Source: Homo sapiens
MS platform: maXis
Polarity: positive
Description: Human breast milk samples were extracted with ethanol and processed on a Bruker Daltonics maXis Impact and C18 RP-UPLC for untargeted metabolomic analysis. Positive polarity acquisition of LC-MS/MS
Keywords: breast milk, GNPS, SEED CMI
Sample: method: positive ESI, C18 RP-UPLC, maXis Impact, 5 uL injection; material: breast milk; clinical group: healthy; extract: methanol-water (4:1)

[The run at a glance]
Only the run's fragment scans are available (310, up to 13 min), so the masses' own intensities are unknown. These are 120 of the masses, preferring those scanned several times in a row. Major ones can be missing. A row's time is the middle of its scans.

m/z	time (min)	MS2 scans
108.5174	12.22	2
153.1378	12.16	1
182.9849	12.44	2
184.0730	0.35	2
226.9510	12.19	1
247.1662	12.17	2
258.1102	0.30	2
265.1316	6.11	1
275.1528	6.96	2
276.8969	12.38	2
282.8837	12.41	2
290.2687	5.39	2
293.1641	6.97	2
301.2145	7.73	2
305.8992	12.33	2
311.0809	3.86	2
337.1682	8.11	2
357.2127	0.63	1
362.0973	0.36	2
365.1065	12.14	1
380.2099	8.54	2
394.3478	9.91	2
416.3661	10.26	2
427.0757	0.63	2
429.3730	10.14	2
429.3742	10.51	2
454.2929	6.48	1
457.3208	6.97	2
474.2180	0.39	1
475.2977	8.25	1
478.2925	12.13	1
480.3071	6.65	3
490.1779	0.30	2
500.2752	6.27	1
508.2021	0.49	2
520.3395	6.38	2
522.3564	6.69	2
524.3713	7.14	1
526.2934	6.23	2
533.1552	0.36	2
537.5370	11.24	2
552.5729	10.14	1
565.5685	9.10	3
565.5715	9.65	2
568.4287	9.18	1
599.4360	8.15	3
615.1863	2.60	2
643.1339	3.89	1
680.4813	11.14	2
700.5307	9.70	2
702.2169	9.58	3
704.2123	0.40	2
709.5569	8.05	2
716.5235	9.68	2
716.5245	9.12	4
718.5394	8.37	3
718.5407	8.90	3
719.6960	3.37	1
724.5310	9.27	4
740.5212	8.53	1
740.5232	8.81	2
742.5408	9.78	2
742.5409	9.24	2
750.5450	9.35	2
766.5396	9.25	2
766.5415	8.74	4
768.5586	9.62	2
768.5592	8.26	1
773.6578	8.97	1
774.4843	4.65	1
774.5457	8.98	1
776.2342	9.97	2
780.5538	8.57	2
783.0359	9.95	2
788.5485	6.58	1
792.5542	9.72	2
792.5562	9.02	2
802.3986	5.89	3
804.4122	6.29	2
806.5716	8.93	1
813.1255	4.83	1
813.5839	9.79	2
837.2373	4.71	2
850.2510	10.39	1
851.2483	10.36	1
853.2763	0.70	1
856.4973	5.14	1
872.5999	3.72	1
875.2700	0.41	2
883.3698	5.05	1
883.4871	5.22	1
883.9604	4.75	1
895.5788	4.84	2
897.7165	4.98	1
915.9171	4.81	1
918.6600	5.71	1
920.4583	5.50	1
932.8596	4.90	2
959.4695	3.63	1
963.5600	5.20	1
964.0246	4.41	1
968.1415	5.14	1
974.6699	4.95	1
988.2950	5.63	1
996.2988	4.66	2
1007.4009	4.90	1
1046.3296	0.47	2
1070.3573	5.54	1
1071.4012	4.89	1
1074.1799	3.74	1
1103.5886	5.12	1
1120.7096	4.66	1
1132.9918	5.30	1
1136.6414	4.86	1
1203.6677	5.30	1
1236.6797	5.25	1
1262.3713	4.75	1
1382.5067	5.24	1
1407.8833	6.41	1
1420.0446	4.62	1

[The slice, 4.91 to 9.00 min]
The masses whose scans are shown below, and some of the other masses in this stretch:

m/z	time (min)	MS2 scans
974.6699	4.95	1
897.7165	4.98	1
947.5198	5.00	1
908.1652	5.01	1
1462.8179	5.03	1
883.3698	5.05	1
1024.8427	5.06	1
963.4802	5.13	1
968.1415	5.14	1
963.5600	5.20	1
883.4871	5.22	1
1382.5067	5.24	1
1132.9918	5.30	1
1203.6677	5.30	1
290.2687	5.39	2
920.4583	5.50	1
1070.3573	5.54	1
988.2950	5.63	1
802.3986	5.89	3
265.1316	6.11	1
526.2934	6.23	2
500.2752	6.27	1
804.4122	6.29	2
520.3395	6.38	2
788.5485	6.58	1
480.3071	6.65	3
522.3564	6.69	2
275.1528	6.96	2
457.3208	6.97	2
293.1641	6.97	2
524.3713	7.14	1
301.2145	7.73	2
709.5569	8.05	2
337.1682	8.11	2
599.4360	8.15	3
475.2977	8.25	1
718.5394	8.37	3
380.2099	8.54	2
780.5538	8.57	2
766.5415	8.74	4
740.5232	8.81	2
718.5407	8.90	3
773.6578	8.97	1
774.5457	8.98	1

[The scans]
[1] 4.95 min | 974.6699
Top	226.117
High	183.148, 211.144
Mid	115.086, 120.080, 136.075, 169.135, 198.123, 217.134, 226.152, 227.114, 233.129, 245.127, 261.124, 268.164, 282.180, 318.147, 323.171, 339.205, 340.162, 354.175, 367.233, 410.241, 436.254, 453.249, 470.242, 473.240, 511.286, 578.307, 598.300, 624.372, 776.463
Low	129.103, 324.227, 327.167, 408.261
By mass alone: 129.103 C6H13N2O+, 120.080 C8H10N+, 115.086 C5H11N2O+. Formula: undetermined. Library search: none.

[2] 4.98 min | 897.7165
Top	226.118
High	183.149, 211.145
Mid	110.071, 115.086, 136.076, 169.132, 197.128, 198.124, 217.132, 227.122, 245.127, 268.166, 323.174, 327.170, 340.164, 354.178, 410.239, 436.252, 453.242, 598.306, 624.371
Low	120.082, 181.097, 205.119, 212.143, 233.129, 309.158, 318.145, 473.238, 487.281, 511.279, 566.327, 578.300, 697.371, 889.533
By mass alone: 115.086 C5H11N2O+, 110.071 C5H8N3+. Formula: undetermined. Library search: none.

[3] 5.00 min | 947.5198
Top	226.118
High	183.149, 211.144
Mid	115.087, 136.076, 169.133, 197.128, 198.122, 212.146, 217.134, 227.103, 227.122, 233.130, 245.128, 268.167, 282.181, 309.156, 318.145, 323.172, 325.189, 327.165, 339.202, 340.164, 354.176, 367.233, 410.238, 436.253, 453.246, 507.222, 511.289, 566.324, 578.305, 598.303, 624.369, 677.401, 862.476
By mass alone: 136.076 C8H10NO+, 115.087 C5H11N2O+. Formula: undetermined. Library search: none.

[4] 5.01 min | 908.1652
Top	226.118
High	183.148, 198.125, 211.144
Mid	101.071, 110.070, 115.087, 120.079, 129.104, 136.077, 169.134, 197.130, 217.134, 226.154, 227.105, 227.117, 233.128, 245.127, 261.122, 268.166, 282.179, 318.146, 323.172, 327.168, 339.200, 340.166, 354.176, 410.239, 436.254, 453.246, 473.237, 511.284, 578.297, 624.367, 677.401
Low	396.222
By mass alone: 169.134 C9H17N2O+, 115.087 C5H11N2O+, 101.071 C4H9N2O+. Formula: undetermined. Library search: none.

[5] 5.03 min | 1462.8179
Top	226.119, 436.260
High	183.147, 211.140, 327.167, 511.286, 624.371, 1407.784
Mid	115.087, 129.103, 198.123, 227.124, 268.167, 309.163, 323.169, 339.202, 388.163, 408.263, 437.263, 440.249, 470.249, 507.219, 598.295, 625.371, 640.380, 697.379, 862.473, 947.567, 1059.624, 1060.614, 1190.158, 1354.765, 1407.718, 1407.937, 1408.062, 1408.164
By mass alone: 129.103 C6H13N2O+, 115.087 C5H11N2O+. Formula: undetermined. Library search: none.

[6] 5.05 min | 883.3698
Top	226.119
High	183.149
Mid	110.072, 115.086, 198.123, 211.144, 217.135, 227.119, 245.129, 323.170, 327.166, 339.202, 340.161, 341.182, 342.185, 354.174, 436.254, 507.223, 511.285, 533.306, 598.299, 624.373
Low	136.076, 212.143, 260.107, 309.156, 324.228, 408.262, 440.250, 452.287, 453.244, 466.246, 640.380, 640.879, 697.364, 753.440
By mass alone: 136.076 C8H10NO+. Formula: undetermined. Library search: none.

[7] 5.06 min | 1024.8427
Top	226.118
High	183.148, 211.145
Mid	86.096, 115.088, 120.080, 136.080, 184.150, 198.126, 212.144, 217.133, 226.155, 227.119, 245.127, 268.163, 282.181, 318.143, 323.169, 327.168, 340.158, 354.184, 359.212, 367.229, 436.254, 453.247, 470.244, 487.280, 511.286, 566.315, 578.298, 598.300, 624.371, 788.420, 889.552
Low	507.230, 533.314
By mass alone: 120.080 C8H10N+, 86.096 C5H12N+. Formula: undetermined. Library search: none.

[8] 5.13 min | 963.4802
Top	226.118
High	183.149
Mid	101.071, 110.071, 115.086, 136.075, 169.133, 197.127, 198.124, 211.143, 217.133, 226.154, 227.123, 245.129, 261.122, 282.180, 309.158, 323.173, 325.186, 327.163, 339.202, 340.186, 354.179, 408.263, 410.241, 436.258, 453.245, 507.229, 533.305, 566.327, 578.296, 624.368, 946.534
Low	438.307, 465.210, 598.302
By mass alone: 115.086 C5H11N2O+, 110.071 C5H8N3+, 101.071 C4H9N2O+. Formula: undetermined. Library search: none.

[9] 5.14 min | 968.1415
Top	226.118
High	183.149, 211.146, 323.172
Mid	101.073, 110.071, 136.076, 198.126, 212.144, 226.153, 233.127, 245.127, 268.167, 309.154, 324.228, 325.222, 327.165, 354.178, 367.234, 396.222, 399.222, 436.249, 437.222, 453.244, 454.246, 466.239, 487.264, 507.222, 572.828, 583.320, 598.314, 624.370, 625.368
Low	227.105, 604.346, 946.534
By mass alone: 136.076 C8H10NO+, 110.071 C5H8N3+. Formula: undetermined. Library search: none.

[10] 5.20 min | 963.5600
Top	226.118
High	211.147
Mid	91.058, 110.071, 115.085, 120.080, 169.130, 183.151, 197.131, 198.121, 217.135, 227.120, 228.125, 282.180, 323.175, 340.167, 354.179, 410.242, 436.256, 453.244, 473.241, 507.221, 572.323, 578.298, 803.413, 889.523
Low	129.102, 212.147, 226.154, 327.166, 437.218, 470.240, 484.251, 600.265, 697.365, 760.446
By mass alone: 129.102 C6H13N2O+, 120.080 C8H10N+, 110.071 C5H8N3+. Formula: undetermined. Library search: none.

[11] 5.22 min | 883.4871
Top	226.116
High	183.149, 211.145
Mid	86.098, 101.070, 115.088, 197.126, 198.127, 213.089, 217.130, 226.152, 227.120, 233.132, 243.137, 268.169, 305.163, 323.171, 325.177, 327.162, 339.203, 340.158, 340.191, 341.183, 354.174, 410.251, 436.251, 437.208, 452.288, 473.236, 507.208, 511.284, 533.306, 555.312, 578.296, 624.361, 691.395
Best ion formula, uncertain: C39H67N10O13+. (p = 0.52).
Fragment ions: 183.149 = C10H19N2O+; 198.127 = C14H16N+; 211.145 = C11H19N2O2+; 213.089 = C12H11N3O+•; 217.130 = C8H17N4O3+; 233.132 = C18H17+; 243.137 = C16H19O2+; 268.169 = C18H22NO+; 340.158 = C9H22N7O7+; 340.191 = C21H26NO3+

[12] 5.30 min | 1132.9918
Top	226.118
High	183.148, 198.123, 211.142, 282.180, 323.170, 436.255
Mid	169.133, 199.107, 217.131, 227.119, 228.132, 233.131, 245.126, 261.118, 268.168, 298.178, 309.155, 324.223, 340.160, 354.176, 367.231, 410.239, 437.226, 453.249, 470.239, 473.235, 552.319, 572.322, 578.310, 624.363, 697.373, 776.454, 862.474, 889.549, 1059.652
Formula: undetermined. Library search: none.

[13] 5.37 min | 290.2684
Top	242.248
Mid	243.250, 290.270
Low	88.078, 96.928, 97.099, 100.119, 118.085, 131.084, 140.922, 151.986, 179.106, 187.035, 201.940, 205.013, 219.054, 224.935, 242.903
Best ion formula, uncertain: C16H36NO3+. A better scan would help confirm this. (p = 0.84).
Fragment ions: 242.248 = C15H32NO+; 290.270 = C16H36NO3+ precursor

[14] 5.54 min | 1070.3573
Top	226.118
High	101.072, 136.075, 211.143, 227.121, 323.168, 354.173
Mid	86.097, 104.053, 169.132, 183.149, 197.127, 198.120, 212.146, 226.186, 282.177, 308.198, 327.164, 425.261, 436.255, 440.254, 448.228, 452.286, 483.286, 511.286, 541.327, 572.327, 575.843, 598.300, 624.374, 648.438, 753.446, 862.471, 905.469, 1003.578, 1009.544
By mass alone: 101.072 C4H9N2O+, 86.097 C5H12N+. Formula: undetermined. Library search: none.

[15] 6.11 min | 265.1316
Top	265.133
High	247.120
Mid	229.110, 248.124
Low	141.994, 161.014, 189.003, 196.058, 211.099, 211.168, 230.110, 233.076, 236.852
Precursor loses H2O to 247.120, 2 H2O to 229.110, 3 H2O to 211.099. Formula candidates: C10H22N2O4P+ 0.17. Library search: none.

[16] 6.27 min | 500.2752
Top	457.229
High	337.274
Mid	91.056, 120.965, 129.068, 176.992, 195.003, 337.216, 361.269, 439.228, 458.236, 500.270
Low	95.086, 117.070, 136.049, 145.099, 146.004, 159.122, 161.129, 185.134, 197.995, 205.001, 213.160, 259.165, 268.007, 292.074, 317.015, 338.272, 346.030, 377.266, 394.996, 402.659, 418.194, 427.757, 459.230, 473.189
The ion is C23H44NNaO7P+.

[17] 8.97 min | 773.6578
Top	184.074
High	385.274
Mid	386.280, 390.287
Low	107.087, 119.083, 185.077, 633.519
Likely the lipid SM 39:1;O2 (C44H89N2O6P, [M+H]+). A better scan would help confirm this. (p = 0.78).
Fragment ions: 184.074 = C5H15NO4P+; 385.274 = C25H37O3+

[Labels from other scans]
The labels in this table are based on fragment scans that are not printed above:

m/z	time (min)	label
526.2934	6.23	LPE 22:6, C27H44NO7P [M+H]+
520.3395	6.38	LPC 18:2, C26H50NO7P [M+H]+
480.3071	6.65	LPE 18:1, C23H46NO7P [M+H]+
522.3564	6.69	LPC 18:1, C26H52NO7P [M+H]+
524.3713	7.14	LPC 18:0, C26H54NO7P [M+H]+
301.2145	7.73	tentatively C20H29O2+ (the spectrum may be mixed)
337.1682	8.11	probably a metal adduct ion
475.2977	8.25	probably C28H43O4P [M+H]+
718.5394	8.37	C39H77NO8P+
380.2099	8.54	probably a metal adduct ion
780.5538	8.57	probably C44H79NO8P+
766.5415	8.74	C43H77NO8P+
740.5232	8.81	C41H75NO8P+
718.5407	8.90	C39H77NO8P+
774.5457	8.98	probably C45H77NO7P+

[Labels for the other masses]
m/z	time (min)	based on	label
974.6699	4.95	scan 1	unknown
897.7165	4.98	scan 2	unknown
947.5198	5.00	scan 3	unknown
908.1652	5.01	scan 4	unknown
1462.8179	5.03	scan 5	unknown
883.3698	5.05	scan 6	unknown
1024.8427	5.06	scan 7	unknown
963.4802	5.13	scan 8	unknown
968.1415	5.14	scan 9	unknown
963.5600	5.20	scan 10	unknown
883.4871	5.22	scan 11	tentatively C39H67N10O13+
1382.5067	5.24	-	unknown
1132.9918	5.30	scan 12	unknown
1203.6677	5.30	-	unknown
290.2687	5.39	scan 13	tentatively C16H36NO3+
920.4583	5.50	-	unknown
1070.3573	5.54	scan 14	unknown
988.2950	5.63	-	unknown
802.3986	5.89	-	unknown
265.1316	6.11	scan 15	unknown
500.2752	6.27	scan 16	probably C23H44NNaO7P+
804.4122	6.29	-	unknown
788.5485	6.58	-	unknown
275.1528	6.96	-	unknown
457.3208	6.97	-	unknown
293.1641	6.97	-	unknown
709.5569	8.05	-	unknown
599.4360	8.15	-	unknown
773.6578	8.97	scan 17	likely SM 39:1;O2, C44H89N2O6P [M+H]+